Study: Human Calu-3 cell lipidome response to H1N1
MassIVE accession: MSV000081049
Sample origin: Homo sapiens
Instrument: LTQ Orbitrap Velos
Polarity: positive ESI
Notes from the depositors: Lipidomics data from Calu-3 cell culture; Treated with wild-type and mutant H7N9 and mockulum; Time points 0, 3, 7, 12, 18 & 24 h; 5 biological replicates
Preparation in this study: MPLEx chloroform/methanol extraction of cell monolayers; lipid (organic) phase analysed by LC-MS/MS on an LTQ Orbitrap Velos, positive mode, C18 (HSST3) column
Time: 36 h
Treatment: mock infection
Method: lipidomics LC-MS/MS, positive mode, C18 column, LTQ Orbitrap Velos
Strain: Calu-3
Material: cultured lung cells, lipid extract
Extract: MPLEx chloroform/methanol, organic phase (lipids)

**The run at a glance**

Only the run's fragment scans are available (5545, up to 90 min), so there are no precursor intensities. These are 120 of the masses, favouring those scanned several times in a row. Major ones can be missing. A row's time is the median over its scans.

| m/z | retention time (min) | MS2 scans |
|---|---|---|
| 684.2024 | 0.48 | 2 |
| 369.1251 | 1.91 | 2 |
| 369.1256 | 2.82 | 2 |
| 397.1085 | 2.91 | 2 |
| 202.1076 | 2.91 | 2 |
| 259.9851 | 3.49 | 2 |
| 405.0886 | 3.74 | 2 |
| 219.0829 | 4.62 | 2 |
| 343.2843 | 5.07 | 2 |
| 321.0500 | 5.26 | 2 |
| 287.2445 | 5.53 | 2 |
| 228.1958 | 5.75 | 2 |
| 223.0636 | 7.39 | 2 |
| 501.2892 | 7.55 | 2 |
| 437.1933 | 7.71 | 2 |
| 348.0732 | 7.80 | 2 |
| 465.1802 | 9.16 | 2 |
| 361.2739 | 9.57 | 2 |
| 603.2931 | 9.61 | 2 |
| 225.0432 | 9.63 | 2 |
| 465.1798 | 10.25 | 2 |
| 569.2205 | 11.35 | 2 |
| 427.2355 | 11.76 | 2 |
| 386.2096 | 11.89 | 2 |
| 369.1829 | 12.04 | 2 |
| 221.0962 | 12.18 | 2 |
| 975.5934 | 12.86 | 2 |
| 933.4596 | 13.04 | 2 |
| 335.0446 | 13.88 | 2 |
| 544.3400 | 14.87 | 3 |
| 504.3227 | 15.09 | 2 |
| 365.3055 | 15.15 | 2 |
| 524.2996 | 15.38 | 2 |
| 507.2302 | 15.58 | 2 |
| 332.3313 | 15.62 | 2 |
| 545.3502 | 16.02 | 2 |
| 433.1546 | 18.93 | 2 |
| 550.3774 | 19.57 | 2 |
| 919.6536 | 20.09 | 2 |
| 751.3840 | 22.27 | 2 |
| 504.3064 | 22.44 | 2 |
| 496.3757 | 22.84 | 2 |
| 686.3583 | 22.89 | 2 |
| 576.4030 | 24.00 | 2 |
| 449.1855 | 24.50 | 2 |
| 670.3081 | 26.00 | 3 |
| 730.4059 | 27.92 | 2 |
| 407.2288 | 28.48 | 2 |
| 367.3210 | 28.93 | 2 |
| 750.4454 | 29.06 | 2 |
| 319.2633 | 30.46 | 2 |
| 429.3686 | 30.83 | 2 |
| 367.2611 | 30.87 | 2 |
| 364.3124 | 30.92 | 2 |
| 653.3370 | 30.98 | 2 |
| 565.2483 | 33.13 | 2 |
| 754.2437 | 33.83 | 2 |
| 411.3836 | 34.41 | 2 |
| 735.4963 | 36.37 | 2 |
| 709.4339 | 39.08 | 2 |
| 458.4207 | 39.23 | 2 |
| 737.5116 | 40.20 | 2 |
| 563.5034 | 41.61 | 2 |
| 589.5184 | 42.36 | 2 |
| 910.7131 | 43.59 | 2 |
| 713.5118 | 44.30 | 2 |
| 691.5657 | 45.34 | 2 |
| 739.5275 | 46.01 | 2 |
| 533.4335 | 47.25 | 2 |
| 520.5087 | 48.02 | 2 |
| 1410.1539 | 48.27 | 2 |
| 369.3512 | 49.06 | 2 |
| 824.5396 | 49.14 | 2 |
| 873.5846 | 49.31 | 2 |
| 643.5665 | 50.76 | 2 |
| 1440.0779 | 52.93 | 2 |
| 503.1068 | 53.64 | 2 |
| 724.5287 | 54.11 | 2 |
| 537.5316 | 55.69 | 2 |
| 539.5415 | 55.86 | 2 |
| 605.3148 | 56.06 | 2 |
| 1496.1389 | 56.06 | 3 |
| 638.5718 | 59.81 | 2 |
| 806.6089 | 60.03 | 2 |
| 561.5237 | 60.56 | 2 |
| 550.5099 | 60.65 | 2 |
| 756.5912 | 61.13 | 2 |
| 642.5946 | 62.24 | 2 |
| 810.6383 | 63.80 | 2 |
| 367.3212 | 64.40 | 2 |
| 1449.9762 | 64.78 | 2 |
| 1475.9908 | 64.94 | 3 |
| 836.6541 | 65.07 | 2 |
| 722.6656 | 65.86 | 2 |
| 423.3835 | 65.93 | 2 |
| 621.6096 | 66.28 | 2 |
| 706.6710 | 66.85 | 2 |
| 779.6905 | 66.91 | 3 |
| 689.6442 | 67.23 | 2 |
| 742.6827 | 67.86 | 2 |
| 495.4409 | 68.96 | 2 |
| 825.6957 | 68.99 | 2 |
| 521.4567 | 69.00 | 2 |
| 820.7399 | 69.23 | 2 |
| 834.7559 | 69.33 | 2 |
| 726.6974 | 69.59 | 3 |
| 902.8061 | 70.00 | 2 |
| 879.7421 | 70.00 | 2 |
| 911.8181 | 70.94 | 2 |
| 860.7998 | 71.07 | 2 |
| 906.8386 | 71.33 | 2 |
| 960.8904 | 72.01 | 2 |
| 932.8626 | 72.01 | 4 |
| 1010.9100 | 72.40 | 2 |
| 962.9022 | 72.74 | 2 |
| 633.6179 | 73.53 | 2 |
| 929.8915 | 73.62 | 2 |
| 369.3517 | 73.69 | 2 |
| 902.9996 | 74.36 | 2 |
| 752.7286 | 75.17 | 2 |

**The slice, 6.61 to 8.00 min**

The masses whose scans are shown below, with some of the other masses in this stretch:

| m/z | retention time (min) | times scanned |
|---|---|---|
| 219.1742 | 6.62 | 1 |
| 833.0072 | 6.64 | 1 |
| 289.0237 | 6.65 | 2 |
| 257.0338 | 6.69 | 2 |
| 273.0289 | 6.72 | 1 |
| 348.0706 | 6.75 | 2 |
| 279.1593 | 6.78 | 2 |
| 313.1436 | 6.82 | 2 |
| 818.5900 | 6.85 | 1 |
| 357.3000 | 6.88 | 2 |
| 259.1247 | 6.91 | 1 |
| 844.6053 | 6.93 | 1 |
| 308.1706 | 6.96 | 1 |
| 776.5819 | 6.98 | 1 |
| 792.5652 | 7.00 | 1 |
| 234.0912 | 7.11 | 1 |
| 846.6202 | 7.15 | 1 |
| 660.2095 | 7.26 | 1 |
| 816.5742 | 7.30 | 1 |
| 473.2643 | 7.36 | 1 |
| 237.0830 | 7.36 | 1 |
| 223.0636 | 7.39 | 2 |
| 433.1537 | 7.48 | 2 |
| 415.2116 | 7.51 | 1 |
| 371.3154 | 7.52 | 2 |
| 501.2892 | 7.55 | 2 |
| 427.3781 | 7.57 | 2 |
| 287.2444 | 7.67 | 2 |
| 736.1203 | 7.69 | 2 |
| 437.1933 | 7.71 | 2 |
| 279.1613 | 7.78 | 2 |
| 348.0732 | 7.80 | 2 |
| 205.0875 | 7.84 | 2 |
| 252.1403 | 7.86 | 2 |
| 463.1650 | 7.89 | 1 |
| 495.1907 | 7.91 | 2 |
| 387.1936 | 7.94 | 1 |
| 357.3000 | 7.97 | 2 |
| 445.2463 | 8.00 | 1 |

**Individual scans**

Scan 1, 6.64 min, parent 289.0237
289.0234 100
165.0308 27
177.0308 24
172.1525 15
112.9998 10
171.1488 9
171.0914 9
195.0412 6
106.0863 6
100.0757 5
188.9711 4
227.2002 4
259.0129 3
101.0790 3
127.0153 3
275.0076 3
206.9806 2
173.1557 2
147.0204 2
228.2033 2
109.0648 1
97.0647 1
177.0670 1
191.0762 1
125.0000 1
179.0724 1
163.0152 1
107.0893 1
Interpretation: Best ion formula, uncertain: C7H15O8P2+.
Assigned peaks: m/z 97.0647 C6H9O+ (loss of CH6O7P2); m/z 109.0648 C7H9O+; m/z 112.9998 CH6O4P+ (loss of C6H9O4P); m/z 127.0153 C2H8O4P+ (loss of C5H7O4P); m/z 147.0204 C5H8O3P+ (loss of C2H7O5P); m/z 165.0308 C5H10O4P+ (loss of C2H5O4P); m/z 177.0308 C6H10O4P+ (loss of CH5O4P); m/z 188.9711 C2H7O6P2+ (loss of C5H8O2); m/z 195.0412 C6H12O5P+ (loss of CH3O3P); m/z 259.0129 C6H13O7P2+ (loss of CH2O); m/z 275.0076 C6H13O8P2+ (loss of CH2); m/z 289.0234 C7H15O8P2+ precursor
Chance of each structure for C7H14O8P2 [M+H]+: 0.19 COP1(=O)OCC2(CO1)COP(=O)(OC)OC2; 0.81 something else

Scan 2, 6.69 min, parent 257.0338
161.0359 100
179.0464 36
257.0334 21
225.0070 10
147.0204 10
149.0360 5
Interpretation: C7H15O6P2+; most likely C7H14O6P2 as [M+H]+. No structure assigned.
Assigned peaks: m/z 147.0204 C5H8O3P+ (loss of C2H7O3P); m/z 149.0360 C5H10O3P+ (loss of C2H5O3P); m/z 161.0359 C6H10O3P+ (loss of CH5O3P); m/z 225.0070 C6H11O5P2+ (loss of CH4O); m/z 257.0334 C7H15O6P2+ precursor
Chance of each structure for C7H14O6P2 [M+H]+: 0.06 COP1OCC2(CO1)COP(OC)OC2; 0.06 CP1(=O)OCC2(CO1)COP(C)(=O)OC2; 0.05 COC1OP(OC)OCC12COPOC2; 0.83 something else

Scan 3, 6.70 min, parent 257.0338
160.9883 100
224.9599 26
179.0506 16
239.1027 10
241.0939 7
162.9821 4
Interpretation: Composition C7H15O6P2+; not identified further. A better scan would help confirm this. Some main peaks are unassigned, so the spectrum may be mixed.

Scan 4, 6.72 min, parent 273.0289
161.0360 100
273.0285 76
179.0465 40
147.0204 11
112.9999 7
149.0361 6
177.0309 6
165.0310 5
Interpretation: Reads as metal adduct ion.

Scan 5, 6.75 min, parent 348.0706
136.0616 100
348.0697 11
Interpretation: Tentatively adenosine 5'-monophosphate, Nc1ncnc2c1ncn2C1OC(COP(=O)(O)O)C(O)C1O or a related isomer (C10H14N5O7P, [M+H]+).
Assigned peaks: m/z 136.0616 C5H6N5+; m/z 348.0697 C10H15N5O7P+ precursor
Chance of each structure for C10H14N5O7P [M+H]+: 0.47 adenosine 5'-monophosphate, Nc1ncnc2c1ncn2C1OC(COP(=O)(O)O)C(O)C1O; 0.08 2'-Adenylic acid, Nc1ncnc2c1ncn2C1OC(CO)C(O)C1OP(=O)(O)O; 0.05 3'-AMP, Nc1ncnc2c1ncn2C1OC(CO)C(OP(=O)(O)O)C1O; 0.03 Alpha-adenosine monophosphate, Nc1ncnc2ncn(C3OC(COP(=O)(O)O)C(O)C3O)c12; 0.37 something else

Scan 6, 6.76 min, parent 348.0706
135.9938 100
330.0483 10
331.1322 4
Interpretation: Tentatively adenosine 5'-monophosphate, Nc1ncnc2c1ncn2C1OC(COP(=O)(O)O)C(O)C1O or a related isomer (C10H14N5O7P, [M+H]+). A better scan would help confirm this.
Chance of each structure for C10H14N5O7P [M+H]+: 0.43 adenosine 5'-monophosphate, Nc1ncnc2c1ncn2C1OC(COP(=O)(O)O)C(O)C1O; 0.07 2'-Adenylic acid, Nc1ncnc2c1ncn2C1OC(CO)C(O)C1OP(=O)(O)O; 0.05 3'-AMP, Nc1ncnc2c1ncn2C1OC(CO)C(OP(=O)(O)O)C1O; 0.03 Alpha-adenosine monophosphate, Nc1ncnc2ncn(C3OC(COP(=O)(O)O)C(O)C3O)c12; 0.42 something else

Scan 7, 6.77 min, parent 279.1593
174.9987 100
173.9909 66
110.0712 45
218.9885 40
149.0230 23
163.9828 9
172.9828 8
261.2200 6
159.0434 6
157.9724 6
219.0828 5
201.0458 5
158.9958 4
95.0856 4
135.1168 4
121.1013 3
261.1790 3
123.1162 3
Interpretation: Best ion formula, uncertain: C16H23O4+.

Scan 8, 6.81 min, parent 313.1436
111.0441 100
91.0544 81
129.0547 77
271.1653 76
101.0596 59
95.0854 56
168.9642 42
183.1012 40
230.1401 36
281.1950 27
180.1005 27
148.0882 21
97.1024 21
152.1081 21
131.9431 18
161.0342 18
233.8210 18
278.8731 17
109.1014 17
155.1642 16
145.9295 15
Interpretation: Best ion formula, uncertain: C19H21O4+.
Assigned peaks: m/z 91.0544 C7H7+; m/z 95.0854 C7H11+; m/z 101.0596 C5H9O2+; m/z 109.1014 C8H13+; m/z 111.0441 C6H7O2+; m/z 129.0547 C6H9O3+ (loss of C13H12O); m/z 148.0882 C10H12O+•; m/z 183.1012 C10H15O3+ (loss of C9H6O)

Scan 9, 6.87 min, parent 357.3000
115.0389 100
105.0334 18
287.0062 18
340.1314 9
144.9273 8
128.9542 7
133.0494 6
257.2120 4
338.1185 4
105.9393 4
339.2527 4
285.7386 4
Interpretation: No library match. Tentative formulas, best first: C21H41O4+ 0.61. The first would be C21H40O4 as [M+H]+. Assuming C21H41O4+: peaks explained: 257.2120 C15H29O3+, 133.0494 C5H9O4+, 115.0389 C5H7O3+, 105.0334 C7H5O+.

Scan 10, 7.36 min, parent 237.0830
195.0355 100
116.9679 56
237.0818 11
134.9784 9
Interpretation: Reads as inorganic or metal-containing ion.

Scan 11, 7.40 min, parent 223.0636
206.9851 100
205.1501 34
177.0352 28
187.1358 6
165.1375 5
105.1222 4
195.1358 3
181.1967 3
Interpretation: Reads as siloxane background ion. A better scan would help confirm this.

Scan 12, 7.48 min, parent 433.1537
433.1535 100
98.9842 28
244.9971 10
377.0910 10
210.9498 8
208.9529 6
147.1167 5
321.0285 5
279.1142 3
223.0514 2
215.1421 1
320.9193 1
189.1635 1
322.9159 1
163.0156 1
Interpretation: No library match. No formula scored well. Mass differences fit C4H8 to 377.0910. Low-mass fragments fit 147.1167 C11H15+.

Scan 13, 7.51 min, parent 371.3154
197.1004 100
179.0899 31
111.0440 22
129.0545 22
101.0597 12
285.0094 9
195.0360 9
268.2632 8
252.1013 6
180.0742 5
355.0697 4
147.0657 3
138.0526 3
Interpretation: C22H43O4+; most likely C22H42O4 as [M+H]+. No structure assigned. Some main peaks are unassigned, so the spectrum may be mixed.

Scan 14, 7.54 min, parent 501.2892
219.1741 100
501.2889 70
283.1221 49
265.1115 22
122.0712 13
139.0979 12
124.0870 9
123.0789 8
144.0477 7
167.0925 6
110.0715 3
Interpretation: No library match. Tentative formulas, best first: C27H41N4O3S+ 0.24. Low-mass fragments fit 167.0925 C7H11N4O+, 139.0979 C6H11N4+, 124.0870 C6H10N3+, 122.0712 C6H8N3+.

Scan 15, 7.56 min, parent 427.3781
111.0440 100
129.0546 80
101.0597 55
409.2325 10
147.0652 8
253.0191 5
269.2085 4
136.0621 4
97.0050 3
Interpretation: C26H51O4+; most likely C26H50O4 as [M+H]+. No structure assigned. Class: Fatty Acyls.
Assigned peaks: m/z 101.0597 C5H9O2+; m/z 111.0440 C6H7O2+; m/z 129.0546 C6H9O3+; m/z 147.0652 C6H11O4+
Chance of each structure for C26H50O4 [M+H]+: 0.21 bis(8-methylnonyl) hexanedioate, CC(C)CCCCCCCOC(=O)CCCCC(=O)OCCCCCCCC(C)C; 0.08 didecyl hexanedioate, CCCCCCCCCCOC(=O)CCCCC(=O)OCCCCCCCCCC; 0.03 bis(5-methyl-2-propan-2-ylhexyl) hexanedioate, CC(C)CCC(COC(=O)CCCCC(=O)OCC(CCC(C)C)C(C)C)C(C)C; 0.68 something else

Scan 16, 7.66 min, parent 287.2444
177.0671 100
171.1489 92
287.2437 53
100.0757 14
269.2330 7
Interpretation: Composition C14H31N4O2+; not identified further.
Assigned peaks: m/z 100.0757 C5H10NO+ (loss of C9H21N3O); m/z 171.1489 C9H19N2O+ (loss of C5H12N2O); m/z 269.2330 C14H29N4O+ (loss of H2O); m/z 287.2437 C14H31N4O2+ precursor

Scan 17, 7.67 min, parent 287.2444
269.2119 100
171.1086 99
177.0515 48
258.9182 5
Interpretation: Composition C14H31N4O2+; not identified further. A better scan would help confirm this. Some main peaks are unassigned, so the spectrum may be mixed.

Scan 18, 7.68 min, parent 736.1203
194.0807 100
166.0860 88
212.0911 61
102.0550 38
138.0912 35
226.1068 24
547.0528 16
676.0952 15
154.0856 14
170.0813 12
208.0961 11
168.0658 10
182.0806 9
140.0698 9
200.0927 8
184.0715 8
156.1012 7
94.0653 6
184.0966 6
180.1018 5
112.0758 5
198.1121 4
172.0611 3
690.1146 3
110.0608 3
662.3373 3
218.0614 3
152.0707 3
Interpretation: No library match. No formula scored well. Low-mass fragments fit 170.0813 C8H12NO3+, 168.0658 C8H10NO3+, 138.0912 C8H12NO+, 102.0550 C4H8NO2+, 94.0653 C6H8N+.

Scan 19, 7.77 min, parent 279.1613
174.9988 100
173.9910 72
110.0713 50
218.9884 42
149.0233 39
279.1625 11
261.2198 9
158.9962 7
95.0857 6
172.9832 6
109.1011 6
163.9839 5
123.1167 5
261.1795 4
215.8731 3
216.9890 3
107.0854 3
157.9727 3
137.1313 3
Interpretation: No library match. No formula scored well. Low-mass fragments fit 109.1011 C8H13+, 95.0857 C7H11+.

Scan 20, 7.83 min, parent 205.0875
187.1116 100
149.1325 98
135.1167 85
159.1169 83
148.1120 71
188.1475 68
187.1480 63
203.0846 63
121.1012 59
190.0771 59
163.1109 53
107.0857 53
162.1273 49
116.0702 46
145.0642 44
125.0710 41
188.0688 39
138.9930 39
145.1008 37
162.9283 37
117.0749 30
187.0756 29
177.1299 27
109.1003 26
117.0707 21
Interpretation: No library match. No formula scored well. Low-mass fragments fit 145.1008 C11H13+, 107.0857 C8H11+.

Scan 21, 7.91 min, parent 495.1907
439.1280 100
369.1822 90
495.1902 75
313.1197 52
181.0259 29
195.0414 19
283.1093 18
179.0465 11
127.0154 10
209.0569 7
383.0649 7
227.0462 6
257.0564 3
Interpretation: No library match. Tentative formulas, best first: C21H37O9P2+ 0.70. The first would be C21H36O9P2 as [M+H]+. Assuming C21H37O9P2+: assigned ions: 439.1280 C17H29O9P2+, 383.0649 C13H21O9P2+, 369.1822 C19H30O5P+, 313.1197 C15H22O5P+, 283.1093 C14H20O4P+, 227.0462 C10H12O4P+, 209.0569 C7H14O5P+, 195.0414 C6H12O5P+, 181.0259 C5H10O5P+, 179.0465 C6H12O4P+, 127.0154 C2H8O4P+. Mass differences fit C4H8 to 439.1280.

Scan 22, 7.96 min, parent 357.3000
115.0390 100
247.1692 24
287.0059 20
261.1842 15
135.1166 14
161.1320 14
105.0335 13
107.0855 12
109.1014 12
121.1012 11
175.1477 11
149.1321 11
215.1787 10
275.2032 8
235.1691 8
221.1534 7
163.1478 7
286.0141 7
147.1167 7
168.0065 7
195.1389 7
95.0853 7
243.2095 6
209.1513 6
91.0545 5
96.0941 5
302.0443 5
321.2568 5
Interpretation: Best ion formula, uncertain: C21H41O4+.
Assigned peaks: m/z 91.0545 C7H7+; m/z 95.0853 C7H11+; m/z 105.0335 C7H5O+; m/z 107.0855 C8H11+; m/z 109.1014 C8H13+; m/z 115.0390 C5H7O3+; m/z 121.1012 C9H13+; m/z 135.1166 C10H15+; m/z 147.1167 C11H15+; m/z 149.1321 C11H17+; m/z 161.1320 C12H17+; m/z 163.1478 C12H19+; m/z 175.1477 C13H19+; m/z 195.1389 C12H19O2+

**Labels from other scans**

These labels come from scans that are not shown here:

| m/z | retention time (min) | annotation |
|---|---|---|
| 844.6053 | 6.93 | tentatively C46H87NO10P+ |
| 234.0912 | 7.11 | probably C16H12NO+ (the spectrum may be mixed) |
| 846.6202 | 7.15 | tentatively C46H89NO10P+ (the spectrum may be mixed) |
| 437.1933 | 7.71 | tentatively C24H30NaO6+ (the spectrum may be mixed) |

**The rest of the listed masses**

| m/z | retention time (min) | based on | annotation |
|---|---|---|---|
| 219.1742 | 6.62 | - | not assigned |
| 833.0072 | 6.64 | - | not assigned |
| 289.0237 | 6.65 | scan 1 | tentatively C7H15O8P2+ |
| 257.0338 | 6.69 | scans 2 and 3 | probably C7H14O6P2 [M+H]+ |
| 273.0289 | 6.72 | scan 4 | probably a metal adduct ion |
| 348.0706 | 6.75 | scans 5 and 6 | tentatively adenosine 5'-monophosphate or an isomer, C10H14N5O7P [M+H]+ |
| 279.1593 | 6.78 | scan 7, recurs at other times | tentatively C16H23O4+ (perhaps background, or a peak's tail) |
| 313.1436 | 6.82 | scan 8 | tentatively C19H21O4+ |
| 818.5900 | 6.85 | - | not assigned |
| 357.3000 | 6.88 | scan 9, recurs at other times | not assigned (perhaps background, or a peak's tail) |
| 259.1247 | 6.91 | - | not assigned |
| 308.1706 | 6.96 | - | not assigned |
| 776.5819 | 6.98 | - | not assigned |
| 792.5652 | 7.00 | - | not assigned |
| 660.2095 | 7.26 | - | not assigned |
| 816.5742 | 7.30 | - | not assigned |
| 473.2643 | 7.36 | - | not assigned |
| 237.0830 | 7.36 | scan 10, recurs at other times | probably an inorganic or metal-containing ion (perhaps background, or a peak's tail) |
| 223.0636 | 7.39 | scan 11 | probably a siloxane background ion |
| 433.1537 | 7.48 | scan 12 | not assigned |
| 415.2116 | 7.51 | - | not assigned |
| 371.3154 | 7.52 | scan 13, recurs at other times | probably C22H42O4 [M+H]+ (the spectrum may be mixed) (perhaps background, or a peak's tail) |
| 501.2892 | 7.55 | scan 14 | not assigned |
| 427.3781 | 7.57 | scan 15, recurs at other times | probably C26H50O4 [M+H]+ (perhaps background, or a peak's tail) |
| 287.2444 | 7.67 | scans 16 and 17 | C14H31N4O2+ |
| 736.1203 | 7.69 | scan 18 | not assigned |
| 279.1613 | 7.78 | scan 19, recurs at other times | not assigned (perhaps background, or a peak's tail) |
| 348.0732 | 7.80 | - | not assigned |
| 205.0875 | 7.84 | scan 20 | not assigned |
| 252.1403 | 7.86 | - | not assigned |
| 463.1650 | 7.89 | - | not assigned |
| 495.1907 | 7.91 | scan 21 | not assigned |
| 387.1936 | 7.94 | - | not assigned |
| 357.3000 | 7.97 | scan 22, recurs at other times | tentatively C21H41O4+ (perhaps background, or a peak's tail) |
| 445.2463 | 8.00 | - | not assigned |